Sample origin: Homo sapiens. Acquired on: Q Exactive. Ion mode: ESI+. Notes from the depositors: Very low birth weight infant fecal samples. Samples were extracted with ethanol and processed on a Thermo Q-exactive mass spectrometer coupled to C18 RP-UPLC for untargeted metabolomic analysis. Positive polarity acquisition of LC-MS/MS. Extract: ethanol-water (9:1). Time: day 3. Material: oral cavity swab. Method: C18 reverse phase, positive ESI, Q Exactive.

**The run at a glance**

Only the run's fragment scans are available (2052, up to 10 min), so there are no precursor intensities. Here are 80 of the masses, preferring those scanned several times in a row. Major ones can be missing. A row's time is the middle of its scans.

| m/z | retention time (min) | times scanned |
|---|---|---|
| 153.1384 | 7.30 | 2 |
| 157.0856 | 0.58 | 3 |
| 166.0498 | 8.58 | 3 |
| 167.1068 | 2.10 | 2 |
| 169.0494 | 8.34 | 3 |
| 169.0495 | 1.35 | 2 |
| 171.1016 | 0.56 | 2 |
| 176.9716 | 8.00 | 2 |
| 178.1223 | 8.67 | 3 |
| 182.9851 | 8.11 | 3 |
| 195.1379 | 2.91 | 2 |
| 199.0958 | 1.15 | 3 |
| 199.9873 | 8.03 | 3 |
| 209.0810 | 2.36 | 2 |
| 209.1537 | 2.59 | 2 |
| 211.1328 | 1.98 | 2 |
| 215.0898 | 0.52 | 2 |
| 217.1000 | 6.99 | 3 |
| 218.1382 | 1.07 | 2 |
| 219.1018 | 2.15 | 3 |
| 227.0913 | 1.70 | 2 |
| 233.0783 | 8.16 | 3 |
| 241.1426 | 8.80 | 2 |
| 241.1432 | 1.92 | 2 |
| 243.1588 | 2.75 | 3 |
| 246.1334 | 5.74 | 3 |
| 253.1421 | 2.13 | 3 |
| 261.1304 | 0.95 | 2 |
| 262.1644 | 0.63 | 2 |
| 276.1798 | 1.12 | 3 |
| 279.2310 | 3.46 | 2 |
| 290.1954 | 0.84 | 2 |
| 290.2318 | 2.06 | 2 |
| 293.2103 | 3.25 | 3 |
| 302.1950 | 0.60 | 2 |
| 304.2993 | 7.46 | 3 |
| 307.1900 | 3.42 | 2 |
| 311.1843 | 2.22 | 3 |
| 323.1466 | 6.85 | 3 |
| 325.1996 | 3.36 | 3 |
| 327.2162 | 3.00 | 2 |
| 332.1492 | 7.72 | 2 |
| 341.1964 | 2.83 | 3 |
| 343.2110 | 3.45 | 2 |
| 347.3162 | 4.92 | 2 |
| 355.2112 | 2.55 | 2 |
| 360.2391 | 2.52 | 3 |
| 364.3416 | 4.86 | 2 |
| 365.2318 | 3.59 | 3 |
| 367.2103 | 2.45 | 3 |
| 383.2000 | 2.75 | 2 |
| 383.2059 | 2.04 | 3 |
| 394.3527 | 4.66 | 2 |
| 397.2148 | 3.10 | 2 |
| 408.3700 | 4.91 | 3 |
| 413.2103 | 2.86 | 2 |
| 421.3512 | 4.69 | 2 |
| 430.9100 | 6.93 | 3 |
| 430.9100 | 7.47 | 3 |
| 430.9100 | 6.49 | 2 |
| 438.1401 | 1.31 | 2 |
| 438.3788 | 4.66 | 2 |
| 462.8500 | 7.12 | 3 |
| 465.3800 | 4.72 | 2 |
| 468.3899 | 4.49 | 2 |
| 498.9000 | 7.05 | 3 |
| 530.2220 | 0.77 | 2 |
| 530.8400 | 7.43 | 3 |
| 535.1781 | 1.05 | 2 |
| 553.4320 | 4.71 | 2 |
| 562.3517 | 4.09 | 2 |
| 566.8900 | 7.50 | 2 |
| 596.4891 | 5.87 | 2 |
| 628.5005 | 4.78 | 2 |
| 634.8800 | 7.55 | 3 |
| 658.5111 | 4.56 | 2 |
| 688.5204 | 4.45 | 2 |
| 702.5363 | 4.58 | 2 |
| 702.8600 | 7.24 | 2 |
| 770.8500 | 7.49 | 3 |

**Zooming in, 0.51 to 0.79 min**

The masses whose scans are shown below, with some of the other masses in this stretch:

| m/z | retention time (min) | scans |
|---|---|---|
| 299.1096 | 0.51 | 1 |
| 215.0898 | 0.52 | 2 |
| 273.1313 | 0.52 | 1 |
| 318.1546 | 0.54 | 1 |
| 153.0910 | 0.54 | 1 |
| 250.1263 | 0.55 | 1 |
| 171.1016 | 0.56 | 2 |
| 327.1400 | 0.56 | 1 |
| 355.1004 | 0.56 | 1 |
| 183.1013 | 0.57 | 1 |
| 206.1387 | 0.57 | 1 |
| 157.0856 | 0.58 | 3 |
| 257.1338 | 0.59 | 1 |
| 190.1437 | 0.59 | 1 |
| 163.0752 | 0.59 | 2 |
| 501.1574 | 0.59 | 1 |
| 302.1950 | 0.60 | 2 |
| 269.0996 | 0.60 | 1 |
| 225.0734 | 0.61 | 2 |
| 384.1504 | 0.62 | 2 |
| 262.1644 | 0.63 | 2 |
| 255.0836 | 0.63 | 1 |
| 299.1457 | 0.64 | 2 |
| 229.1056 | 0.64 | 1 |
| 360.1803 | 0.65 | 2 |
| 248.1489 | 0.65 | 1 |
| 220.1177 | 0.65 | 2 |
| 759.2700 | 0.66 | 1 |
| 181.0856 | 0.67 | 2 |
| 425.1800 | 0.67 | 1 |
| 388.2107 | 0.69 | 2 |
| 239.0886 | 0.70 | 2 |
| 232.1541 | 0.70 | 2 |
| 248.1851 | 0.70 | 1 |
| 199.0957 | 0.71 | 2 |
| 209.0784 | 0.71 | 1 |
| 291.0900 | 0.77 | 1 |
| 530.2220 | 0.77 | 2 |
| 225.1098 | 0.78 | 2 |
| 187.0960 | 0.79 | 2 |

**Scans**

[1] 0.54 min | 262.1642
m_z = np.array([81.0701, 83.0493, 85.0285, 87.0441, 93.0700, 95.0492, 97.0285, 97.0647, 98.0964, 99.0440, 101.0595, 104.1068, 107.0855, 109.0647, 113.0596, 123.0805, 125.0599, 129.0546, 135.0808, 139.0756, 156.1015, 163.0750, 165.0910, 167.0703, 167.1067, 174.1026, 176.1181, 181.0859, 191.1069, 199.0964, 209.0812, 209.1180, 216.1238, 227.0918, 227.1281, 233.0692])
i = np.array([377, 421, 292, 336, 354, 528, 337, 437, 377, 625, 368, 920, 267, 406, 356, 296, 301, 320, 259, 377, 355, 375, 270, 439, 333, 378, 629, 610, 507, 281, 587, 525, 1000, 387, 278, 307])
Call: Ion C12H24NO5+, likely [M+H]+ of C12H23NO5; structure open. A better scan would help confirm this.
Annotated peaks:
  81.0701 = C6H9+ (C6H15NO5 lost)
  83.0493 = C5H7O+ (C7H17NO4 lost)
  85.0285 = C4H5O2+ (C8H19NO3 lost)
  87.0441 = C4H7O2+ (C8H17NO3 lost)
  93.0700 = C7H9+
  95.0492 = C6H7O+
  97.0285 = C5H5O2+
  97.0647 = C6H9O+ (C6H15NO4 lost)
  98.0964 = C6H12N+ (C6H12O5 lost)
  99.0440 = C5H7O2+ (C7H17NO3 lost)
  101.0595 = C5H9O2+ (C7H15NO3 lost)
  104.1068 = C5H14NO+ (C7H10O4 lost)
  107.0855 = C8H11+
  109.0647 = C7H9O+
  113.0596 = C6H9O2+ (C6H15NO3 lost)
  125.0599 = C7H9O2+
  129.0546 = C6H9O3+ (C6H15NO2 lost)
  139.0756 = C8H11O2+
  156.1015 = C8H14NO2+ (C4H10O3 lost)
  163.0750 = C10H11O2+
  165.0910 = C10H13O2+
  167.0703 = C9H11O3+
  167.1067 = C10H15O2+
  181.0859 = C10H13O3+
  191.1069 = C12H15O2+
  199.0964 = C10H15O4+
  209.1180 = C12H17O3+ (2 H2O + NH3 lost)
  216.1238 = C10H18NO4+ (C2H6O lost)
  227.1281 = C12H19O4+ (H2O + NH3 lost)

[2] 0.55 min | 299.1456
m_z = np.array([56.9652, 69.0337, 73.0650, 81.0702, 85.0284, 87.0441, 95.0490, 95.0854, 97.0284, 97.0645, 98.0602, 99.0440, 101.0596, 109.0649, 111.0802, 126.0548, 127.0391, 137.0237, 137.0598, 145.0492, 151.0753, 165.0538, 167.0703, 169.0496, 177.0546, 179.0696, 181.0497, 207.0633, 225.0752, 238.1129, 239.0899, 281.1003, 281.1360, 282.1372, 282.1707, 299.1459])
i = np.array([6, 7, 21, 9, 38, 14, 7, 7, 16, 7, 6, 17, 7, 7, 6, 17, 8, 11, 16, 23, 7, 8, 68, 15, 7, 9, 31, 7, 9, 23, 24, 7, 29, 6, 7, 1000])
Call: Ion C13H24NaO6+, likely [M+Na]+ of C13H24O6; structure open. A better scan would help confirm this.
Annotated peaks:
  69.0337 = C4H5O+
  73.0650 = C4H9O+
  81.0702 = C6H9+
  85.0284 = C4H5O2+
  87.0441 = C4H7O2+
  95.0490 = C6H7O+
  95.0854 = C7H11+
  97.0284 = C5H5O2+
  97.0645 = C6H9O+
  99.0440 = C5H7O2+
  101.0596 = C5H9O2+ (C8H15NaO4 lost)
  109.0649 = C7H9O+
  111.0802 = C7H11O+ (C6H13NaO5 lost)
  127.0391 = C6H7O3+
  137.0237 = C7H5O3+
  137.0598 = C8H9O2+
  145.0492 = C6H9O4+ (C7H15NaO2 lost)
  151.0753 = C9H11O2+
  165.0538 = C7H10NaO3+ (C6H14O3 lost)
  179.0696 = C10H11O3+
  225.0752 = C9H14NaO5+ (C4H10O lost)
  239.0899 = C10H16NaO5+ (C3H8O lost)
  281.1360 = C13H22NaO5+ (H2O lost)
  299.1459 = C13H24NaO6+ (precursor)

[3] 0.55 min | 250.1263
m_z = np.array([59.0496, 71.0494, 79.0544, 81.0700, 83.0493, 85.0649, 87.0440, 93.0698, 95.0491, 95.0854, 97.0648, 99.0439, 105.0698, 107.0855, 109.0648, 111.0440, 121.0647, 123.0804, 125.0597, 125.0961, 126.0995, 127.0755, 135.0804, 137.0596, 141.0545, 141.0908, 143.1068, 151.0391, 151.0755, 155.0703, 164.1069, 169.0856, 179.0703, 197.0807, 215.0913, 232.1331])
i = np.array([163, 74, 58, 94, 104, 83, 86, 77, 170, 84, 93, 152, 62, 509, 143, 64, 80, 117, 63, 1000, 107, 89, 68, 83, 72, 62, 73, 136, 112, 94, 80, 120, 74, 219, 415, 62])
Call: Ion formula probably C10H20NO6+. A better scan would help confirm this.
Annotated peaks:
  59.0496 = C3H7O+ (C7H13NO5 lost)
  71.0494 = C4H7O+ (C6H13NO5 lost)
  79.0544 = C6H7+
  81.0700 = C6H9+ (C4H11NO6 lost)
  83.0493 = C5H7O+ (C5H13NO5 lost)
  85.0649 = C5H9O+ (C5H11NO5 lost)
  87.0440 = C4H7O2+ (C6H13NO4 lost)
  93.0698 = C7H9+
  95.0491 = C6H7O+
  95.0854 = C7H11+ (C3H9NO6 lost)
  97.0648 = C6H9O+ (C4H11NO5 lost)
  99.0439 = C5H7O2+ (C5H13NO4 lost)
  105.0698 = C8H9+
  107.0855 = C8H11+
  109.0648 = C7H9O+
  111.0440 = C6H7O2+
  121.0647 = C8H9O+
  125.0597 = C7H9O2+
  127.0755 = C7H11O2+ (C3H9NO4 lost)
  137.0596 = C8H9O2+
  141.0545 = C7H9O3+
  141.0908 = C8H13O2+ (C2H7NO4 lost)
  143.1068 = C8H15O2+ (C2H5NO4 lost)
  151.0391 = C8H7O3+
  151.0755 = C9H11O2+
  155.0703 = C8H11O3+
  169.0856 = C9H13O3+
  179.0703 = C10H11O3+
  197.0807 = C10H13O4+ (2 H2O + NH3 lost)
  215.0913 = C10H15O5+ (H2O + NH3 lost)

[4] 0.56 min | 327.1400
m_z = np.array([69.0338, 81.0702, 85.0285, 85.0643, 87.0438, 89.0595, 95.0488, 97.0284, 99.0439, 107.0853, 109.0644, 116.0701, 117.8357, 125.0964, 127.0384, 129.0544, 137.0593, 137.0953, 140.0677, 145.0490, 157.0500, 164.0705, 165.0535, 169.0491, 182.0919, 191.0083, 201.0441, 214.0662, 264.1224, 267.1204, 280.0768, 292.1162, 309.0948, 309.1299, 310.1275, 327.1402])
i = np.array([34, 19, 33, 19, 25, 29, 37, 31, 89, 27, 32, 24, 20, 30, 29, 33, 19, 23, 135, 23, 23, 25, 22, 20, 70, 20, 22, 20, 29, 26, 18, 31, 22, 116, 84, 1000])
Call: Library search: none. No formula scored well. Neutral losses: H2O to 309.1299, C2H4O2 to 267.1204. Small ions: 116.0701 C5H10NO2+, 89.0595 C4H9O2+, 87.0438 C4H7O2+, 85.0285 C4H5O2+, 81.0702 C6H9+.

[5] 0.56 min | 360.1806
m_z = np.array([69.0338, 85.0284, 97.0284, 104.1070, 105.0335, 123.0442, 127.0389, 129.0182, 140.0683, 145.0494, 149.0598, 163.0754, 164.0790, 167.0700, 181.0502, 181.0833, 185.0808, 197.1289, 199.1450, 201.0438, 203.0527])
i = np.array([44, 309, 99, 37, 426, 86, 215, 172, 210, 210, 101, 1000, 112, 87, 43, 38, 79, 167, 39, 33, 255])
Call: The ion is C20H26NO5+. A better scan would help confirm this.
Annotated peaks:
  69.0338 = C4H5O+
  85.0284 = C4H5O2+
  97.0284 = C5H5O2+
  105.0335 = C7H5O+
  123.0442 = C7H7O2+
  127.0389 = C6H7O3+
  129.0182 = C5H5O4+
  145.0494 = C6H9O4+
  149.0598 = C9H9O2+
  163.0754 = C10H11O2+ (C10H15NO3 lost)
  167.0700 = C9H11O3+ (C11H15NO2 lost)
  181.0502 = C9H9O4+ (C11H17NO lost)
  185.0808 = C9H13O4+ (C11H13NO lost)

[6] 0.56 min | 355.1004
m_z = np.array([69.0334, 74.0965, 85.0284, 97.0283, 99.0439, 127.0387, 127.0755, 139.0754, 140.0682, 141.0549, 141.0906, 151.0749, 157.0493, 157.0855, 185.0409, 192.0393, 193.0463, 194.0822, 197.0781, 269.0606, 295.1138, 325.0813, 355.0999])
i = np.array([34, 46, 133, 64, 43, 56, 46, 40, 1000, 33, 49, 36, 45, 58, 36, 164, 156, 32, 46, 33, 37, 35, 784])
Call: Ion C14H20NaO9+, likely [M+Na]+ of C14H20O9; structure open.

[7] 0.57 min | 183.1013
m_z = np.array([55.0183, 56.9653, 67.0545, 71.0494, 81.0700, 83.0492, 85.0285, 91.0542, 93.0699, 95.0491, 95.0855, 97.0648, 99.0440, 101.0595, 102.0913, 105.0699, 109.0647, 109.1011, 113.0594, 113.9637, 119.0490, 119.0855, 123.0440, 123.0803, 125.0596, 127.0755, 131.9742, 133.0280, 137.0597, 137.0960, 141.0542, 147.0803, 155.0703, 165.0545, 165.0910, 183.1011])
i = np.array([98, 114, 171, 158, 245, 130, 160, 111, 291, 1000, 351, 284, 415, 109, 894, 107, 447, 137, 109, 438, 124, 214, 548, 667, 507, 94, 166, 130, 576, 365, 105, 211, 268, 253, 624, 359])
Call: Ion C10H15O3+, likely [M+H]+ of C10H14O3; structure open.
Annotated peaks:
  55.0183 = C3H3O+ (C7H12O2 lost)
  67.0545 = C5H7+ (C5H8O3 lost)
  71.0494 = C4H7O+ (C6H8O2 lost)
  81.0700 = C6H9+ (C4H6O3 lost)
  83.0492 = C5H7O+ (C5H8O2 lost)
  85.0285 = C4H5O2+ (C6H10O lost)
  91.0542 = C7H7+ (C3H8O3 lost)
  93.0699 = C7H9+ (C3H6O3 lost)
  95.0491 = C6H7O+ (C4H8O2 lost)
  95.0855 = C7H11+ (C3H4O3 lost)
  97.0648 = C6H9O+ (C4H6O2 lost)
  99.0440 = C5H7O2+ (C5H8O lost)
  101.0595 = C5H9O2+ (C5H6O lost)
  105.0699 = C8H9+ (C2H6O3 lost)
  109.0647 = C7H9O+ (C3H6O2 lost)
  109.1011 = C8H13+ (C2H2O3 lost)
  113.0594 = C6H9O2+ (C4H6O lost)
  119.0490 = C8H7O+
  119.0855 = C9H11+ (CH2O2 + H2O lost)
  123.0440 = C7H7O2+ (C3H8O lost)
  125.0596 = C7H9O2+ (C3H6O lost)
  127.0755 = C7H11O2+ (C3H4O lost)
  137.0597 = C8H9O2+ (C2H6O lost)
  137.0960 = C9H13O+ (CH2O2 lost)
  141.0542 = C7H9O3+ (C3H6 lost)
  147.0803 = C10H11O+ (2 H2O lost)
  155.0703 = C8H11O3+ (C2H4 lost)
  165.0910 = C10H13O2+ (H2O lost)
  183.1011 = C10H15O3+ (precursor)

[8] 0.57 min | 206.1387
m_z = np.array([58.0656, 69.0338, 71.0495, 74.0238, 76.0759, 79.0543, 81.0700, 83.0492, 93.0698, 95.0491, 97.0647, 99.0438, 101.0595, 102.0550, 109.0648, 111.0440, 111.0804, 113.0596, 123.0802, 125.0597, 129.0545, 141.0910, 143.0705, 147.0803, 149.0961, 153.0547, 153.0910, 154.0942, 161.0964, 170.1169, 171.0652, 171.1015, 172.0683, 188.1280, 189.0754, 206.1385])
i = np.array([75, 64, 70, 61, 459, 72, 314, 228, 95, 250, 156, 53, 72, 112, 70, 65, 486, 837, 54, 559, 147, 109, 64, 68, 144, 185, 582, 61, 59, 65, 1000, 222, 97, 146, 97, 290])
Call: Ion formula probably C9H20NO4+.
Annotated peaks:
  69.0338 = C4H5O+
  71.0495 = C4H7O+ (C5H13NO3 lost)
  79.0543 = C6H7+
  81.0700 = C6H9+
  83.0492 = C5H7O+
  93.0698 = C7H9+
  95.0491 = C6H7O+
  97.0647 = C6H9O+
  99.0438 = C5H7O2+
  101.0595 = C5H9O2+ (C4H11NO2 lost)
  109.0648 = C7H9O+
  111.0440 = C6H7O2+
  111.0804 = C7H11O+
  113.0596 = C6H9O2+
  125.0597 = C7H9O2+
  129.0545 = C6H9O3+
  141.0910 = C8H13O2+
  143.0705 = C7H11O3+
  153.0910 = C9H13O2+ (2 H2O + NH3 lost)
  170.1169 = C9H16NO2+ (2 H2O lost)
  171.1015 = C9H15O3+ (H2O + NH3 lost)
  188.1280 = C9H18NO3+ (H2O lost)
  206.1385 = C9H20NO4+ (precursor)

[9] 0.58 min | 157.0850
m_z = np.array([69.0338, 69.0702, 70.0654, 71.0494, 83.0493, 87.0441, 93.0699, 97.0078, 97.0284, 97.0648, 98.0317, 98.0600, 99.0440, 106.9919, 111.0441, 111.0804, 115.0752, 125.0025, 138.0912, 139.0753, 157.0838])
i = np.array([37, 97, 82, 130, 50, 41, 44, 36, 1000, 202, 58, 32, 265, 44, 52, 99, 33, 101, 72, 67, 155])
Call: Ion C8H13O3+, likely [M+H]+ of C8H12O3; structure open.
Annotated peaks:
  69.0702 = C5H9+ (C3H4O3 lost)
  71.0494 = C4H7O+ (C4H6O2 lost)
  83.0493 = C5H7O+ (C3H6O2 lost)
  87.0441 = C4H7O2+ (C4H6O lost)
  93.0699 = C7H9+ (CH2O2 + H2O lost)
  97.0284 = C5H5O2+ (C3H8O lost)
  97.0648 = C6H9O+ (C2H4O2 lost)
  99.0440 = C5H7O2+ (C3H6O lost)
  111.0441 = C6H7O2+ (C2H6O lost)
  111.0804 = C7H11O+ (CH2O2 lost)
  139.0753 = C8H11O2+ (H2O lost)

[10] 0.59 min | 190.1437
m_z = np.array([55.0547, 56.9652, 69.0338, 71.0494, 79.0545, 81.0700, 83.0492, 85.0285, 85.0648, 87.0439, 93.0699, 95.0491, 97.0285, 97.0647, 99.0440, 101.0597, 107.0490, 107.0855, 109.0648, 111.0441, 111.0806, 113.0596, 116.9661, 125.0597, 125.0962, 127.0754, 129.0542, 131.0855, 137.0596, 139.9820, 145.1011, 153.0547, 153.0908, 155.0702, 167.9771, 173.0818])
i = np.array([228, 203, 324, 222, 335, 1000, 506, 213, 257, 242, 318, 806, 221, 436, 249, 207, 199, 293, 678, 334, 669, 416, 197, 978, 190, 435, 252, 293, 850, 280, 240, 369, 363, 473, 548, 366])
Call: Ion C9H20NO3+, likely [M+NH4]+ of C9H16O3; structure open.
Annotated peaks:
  55.0547 = C4H7+ (C5H13NO3 lost)
  69.0338 = C4H5O+
  71.0494 = C4H7O+ (C5H13NO2 lost)
  79.0545 = C6H7+
  81.0700 = C6H9+
  83.0492 = C5H7O+
  85.0285 = C4H5O2+
  85.0648 = C5H9O+ (C4H11NO2 lost)
  87.0439 = C4H7O2+ (C5H13NO lost)
  93.0699 = C7H9+
  95.0491 = C6H7O+
  97.0285 = C5H5O2+
  97.0647 = C6H9O+
  99.0440 = C5H7O2+
  101.0597 = C5H9O2+ (C4H11NO lost)
  107.0855 = C8H11+
  109.0648 = C7H9O+
  111.0806 = C7H11O+
  113.0596 = C6H9O2+
  127.0754 = C7H11O2+

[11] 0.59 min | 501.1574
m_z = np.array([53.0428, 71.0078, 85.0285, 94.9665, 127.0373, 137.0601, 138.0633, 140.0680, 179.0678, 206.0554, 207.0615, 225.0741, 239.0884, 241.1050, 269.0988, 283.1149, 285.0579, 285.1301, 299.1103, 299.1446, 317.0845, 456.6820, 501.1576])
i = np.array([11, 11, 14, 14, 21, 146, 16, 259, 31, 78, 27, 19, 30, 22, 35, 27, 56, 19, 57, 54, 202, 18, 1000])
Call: The ion is C20H30NaO13+.
Annotated peaks:
  85.0285 = C4H5O2+
  127.0373 = C4H8NaO3+
  137.0601 = C8H9O2+
  179.0678 = C8H12NaO3+
  239.0884 = C10H16NaO5+
  269.0988 = C11H18NaO6+
  283.1149 = C12H20NaO6+
  285.1301 = C12H22NaO6+
  299.1446 = C13H24NaO6+
  501.1576 = C20H30NaO13+ (precursor)

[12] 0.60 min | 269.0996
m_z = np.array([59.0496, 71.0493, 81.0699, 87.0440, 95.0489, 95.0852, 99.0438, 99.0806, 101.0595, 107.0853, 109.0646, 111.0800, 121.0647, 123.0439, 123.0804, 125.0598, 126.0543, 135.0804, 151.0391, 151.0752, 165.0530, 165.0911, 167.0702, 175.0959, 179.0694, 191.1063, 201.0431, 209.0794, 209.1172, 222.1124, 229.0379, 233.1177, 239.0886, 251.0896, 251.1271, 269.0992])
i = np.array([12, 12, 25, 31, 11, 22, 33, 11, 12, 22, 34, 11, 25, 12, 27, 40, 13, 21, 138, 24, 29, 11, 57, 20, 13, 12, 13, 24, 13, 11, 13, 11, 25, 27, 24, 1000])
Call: Ion formula probably C11H18NaO6+. A better scan would help confirm this.
Annotated peaks:
  59.0496 = C3H7O+
  71.0493 = C4H7O+ (C7H11NaO5 lost)
  81.0699 = C6H9+ (C5H9NaO6 lost)
  87.0440 = C4H7O2+ (C7H11NaO4 lost)
  95.0489 = C6H7O+ (C5H11NaO5 lost)
  95.0852 = C7H11+ (C4H7NaO6 lost)
  99.0438 = C5H7O2+ (C6H11NaO4 lost)
  99.0806 = C6H11O+ (C5H7NaO5 lost)
  101.0595 = C5H9O2+ (C6H9NaO4 lost)
  107.0853 = C8H11+ (C3H7NaO6 lost)
  109.0646 = C7H9O+ (C4H9NaO5 lost)
  111.0800 = C7H11O+ (C4H7NaO5 lost)
  121.0647 = C8H9O+
  123.0439 = C7H7O2+
  125.0598 = C7H9O2+ (C4H9NaO4 lost)
  151.0391 = C8H7O3+
  151.0752 = C9H11O2+
  165.0530 = C7H10NaO3+ (C4H8O3 lost)
  165.0911 = C10H13O2+
  167.0702 = C9H11O3+
  175.0959 = C8H15O4+ (C3H3NaO2 lost)
  209.0794 = C9H14NaO4+ (C2H4O2 lost)
  239.0886 = C10H16NaO5+ (CH2O lost)
  251.0896 = C11H16NaO5+ (H2O lost)
  269.0992 = C11H18NaO6+ (precursor)

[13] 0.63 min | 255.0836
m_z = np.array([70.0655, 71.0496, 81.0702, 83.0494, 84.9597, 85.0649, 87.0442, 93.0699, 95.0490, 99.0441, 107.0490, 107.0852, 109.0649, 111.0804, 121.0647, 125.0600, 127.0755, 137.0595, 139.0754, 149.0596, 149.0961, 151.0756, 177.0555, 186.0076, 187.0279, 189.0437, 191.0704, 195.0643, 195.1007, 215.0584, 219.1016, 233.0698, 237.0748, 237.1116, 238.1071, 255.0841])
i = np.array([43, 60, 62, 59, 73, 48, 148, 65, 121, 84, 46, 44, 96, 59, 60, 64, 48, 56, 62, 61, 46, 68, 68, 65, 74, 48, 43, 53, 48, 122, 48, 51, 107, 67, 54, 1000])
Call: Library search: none. No formula scored well. Neutral losses: H2O to 237.0748, C2H4O2 to 195.0643. Small ions: 93.0699 C7H9+, 87.0442 C4H7O2+, 81.0702 C6H9+, 70.0655 C4H8N+.

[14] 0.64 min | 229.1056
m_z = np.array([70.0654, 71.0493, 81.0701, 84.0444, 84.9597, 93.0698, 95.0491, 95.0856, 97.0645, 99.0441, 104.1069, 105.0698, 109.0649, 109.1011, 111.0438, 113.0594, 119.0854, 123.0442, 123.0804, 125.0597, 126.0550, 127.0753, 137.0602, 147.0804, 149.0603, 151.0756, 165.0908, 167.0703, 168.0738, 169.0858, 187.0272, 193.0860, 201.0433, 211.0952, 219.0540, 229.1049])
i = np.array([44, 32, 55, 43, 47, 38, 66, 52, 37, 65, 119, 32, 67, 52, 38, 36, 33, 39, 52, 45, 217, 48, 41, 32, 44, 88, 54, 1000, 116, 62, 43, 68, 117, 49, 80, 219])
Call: Ion C11H17O5+, likely [M+H]+ of C11H16O5; structure open. A better scan would help confirm this.
Annotated peaks:
  81.0701 = C6H9+ (C5H8O5 lost)
  95.0491 = C6H7O+ (C5H10O4 lost)
  95.0856 = C7H11+ (C4H6O5 lost)
  99.0441 = C5H7O2+ (C6H10O3 lost)
  109.0649 = C7H9O+ (C4H8O4 lost)
  109.1011 = C8H13+ (C3H4O5 lost)
  125.0597 = C7H9O2+ (C4H8O3 lost)
  127.0753 = C7H11O2+ (C4H6O3 lost)
  137.0602 = C8H9O2+ (C3H8O3 lost)
  149.0603 = C9H9O2+
  151.0756 = C9H11O2+ (C2H6O3 lost)
  165.0908 = C10H13O2+ (CH2O2 + H2O lost)
  167.0703 = C9H11O3+ (C2H6O2 lost)
  169.0858 = C9H13O3+ (C2H4O2 lost)
  193.0860 = C11H13O3+ (2 H2O lost)
  211.0952 = C11H15O4+ (H2O lost)
  229.1049 = C11H17O5+ (precursor)

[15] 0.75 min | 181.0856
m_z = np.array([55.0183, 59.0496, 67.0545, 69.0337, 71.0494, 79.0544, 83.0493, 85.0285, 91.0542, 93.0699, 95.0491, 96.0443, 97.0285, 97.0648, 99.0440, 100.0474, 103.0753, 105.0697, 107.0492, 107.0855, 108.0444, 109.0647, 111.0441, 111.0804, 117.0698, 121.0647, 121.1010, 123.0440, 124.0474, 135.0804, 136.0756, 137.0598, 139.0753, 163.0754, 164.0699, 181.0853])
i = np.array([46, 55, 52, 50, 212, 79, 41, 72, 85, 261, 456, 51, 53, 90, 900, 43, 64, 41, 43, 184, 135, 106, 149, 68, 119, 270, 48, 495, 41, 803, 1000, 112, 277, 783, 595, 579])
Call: The ion is C10H13O3+. A better scan would help confirm this.
Annotated peaks:
  55.0183 = C3H3O+ (C7H10O2 lost)
  59.0496 = C3H7O+ (C7H6O2 lost)
  67.0545 = C5H7+ (C5H6O3 lost)
  69.0337 = C4H5O+ (C6H8O2 lost)
  71.0494 = C4H7O+ (C6H6O2 lost)
  79.0544 = C6H7+ (C4H6O3 lost)
  83.0493 = C5H7O+ (C5H6O2 lost)
  85.0285 = C4H5O2+ (C6H8O lost)
  91.0542 = C7H7+ (C3H6O3 lost)
  93.0699 = C7H9+ (C3H4O3 lost)
  95.0491 = C6H7O+ (C4H6O2 lost)
  97.0285 = C5H5O2+ (C5H8O lost)
  97.0648 = C6H9O+ (C4H4O2 lost)
  99.0440 = C5H7O2+ (C5H6O lost)
  105.0697 = C8H9+ (C2H4O3 lost)
  107.0492 = C7H7O+ (C3H6O2 lost)
  107.0855 = C8H11+ (C2H2O3 lost)
  109.0647 = C7H9O+ (C3H4O2 lost)
  111.0441 = C6H7O2+ (C4H6O lost)
  111.0804 = C7H11O+ (C3H2O2 lost)
  117.0698 = C9H9+ (CH2O2 + H2O lost)
  121.0647 = C8H9O+ (C2H4O2 lost)
  123.0440 = C7H7O2+ (C3H6O lost)
  137.0598 = C8H9O2+ (C2H4O lost)
  139.0753 = C8H11O2+ (C2H2O lost)
  163.0754 = C10H11O2+ (H2O lost)
  181.0853 = C10H13O3+ (precursor)

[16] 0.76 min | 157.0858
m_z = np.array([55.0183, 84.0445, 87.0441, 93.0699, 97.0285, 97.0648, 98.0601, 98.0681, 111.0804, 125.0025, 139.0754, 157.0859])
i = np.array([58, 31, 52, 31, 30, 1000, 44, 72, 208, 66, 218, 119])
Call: Ion C8H13O3+, likely [M+H]+ of C8H12O3; structure open.
Possible structures for C8H12O3 [M+H]+ (probability):
  6-(2-oxopropyl)oxan-2-one, CC(=O)CC1CCCC(=O)O1 0.14
  5-butanoyloxolan-2-one, CCCC(=O)C1CCC(=O)O1 0.08
  3-(3-oxobutyl)oxolan-2-one, CC(=O)CCC1CCOC1=O 0.04
  something else 0.74
Annotated peaks:
  55.0183 = C3H3O+ (C5H10O2 lost)
  87.0441 = C4H7O2+ (C4H6O lost)
  97.0648 = C6H9O+ (C2H4O2 lost)
  111.0804 = C7H11O+ (CH2O2 lost)
  139.0754 = C8H11O2+ (H2O lost)
  157.0859 = C8H13O3+ (precursor)

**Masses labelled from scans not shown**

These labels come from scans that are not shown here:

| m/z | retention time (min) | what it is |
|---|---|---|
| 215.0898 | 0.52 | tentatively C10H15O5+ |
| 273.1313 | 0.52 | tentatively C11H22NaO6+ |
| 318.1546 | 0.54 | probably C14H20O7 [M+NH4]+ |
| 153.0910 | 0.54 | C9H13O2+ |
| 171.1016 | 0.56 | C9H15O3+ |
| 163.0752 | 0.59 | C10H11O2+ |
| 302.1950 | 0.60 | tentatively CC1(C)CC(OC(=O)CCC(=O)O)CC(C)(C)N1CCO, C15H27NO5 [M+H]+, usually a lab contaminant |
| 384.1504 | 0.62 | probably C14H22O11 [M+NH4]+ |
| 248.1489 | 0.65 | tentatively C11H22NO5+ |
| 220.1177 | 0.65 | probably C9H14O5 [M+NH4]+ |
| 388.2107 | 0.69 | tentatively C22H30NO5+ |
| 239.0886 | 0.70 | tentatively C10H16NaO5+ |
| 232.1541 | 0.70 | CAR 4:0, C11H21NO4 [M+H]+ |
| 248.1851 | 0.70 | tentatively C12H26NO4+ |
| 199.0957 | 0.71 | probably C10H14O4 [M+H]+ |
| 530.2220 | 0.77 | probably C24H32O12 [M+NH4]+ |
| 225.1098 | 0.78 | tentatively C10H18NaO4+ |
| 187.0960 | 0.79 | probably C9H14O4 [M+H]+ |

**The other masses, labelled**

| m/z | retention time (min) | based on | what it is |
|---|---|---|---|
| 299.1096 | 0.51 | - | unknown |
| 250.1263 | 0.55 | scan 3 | tentatively C10H20NO6+ |
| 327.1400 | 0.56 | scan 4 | unknown |
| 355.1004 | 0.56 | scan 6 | probably C14H20O9 [M+Na]+ |
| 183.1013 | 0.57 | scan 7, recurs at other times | probably C10H14O3 [M+H]+ (perhaps background, or a peak's tail) |
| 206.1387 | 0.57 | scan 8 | tentatively C9H20NO4+ |
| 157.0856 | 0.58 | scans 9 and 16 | probably C8H12O3 [M+H]+ |
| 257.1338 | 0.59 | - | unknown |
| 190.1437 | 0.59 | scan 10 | probably C9H16O3 [M+NH4]+ |
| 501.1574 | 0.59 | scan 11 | C20H30NaO13+ |
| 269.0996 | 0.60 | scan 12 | tentatively C11H18NaO6+ |
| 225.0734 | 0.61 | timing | probably [M+Na]+ of the molecule that gives 220.1177 (C9H14O5) |
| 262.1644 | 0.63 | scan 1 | probably C12H23NO5 [M+H]+ |
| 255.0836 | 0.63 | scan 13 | unknown |
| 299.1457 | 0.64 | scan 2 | probably C13H24O6 [M+Na]+ |
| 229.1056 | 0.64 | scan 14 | probably C11H16O5 [M+H]+ |
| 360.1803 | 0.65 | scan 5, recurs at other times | probably C20H26NO5+ (perhaps background, or a peak's tail) |
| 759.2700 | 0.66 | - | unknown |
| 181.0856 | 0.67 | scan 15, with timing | probably [M+H-H2O]+ of the molecule that gives 199.0957 (C10H14O4) |
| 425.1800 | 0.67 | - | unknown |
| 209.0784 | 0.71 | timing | probably [M+Na]+ of the molecule that gives 187.0960 (C9H14O4) |
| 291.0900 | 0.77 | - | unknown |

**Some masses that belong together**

- At 0.65 min, 2 masses probably come from one molecule, C9H14O5: 220.1177 [M+NH4]+ and 225.0734 [M+Na]+.
- At 0.71 min, 2 masses probably come from one molecule, C10H14O4: 199.0957 [M+H]+ and 181.0856 [M+H-H2O]+.
- At 0.79 min, 2 masses probably come from one molecule, C9H14O4: 187.0960 [M+H]+ and 209.0784 [M+Na]+.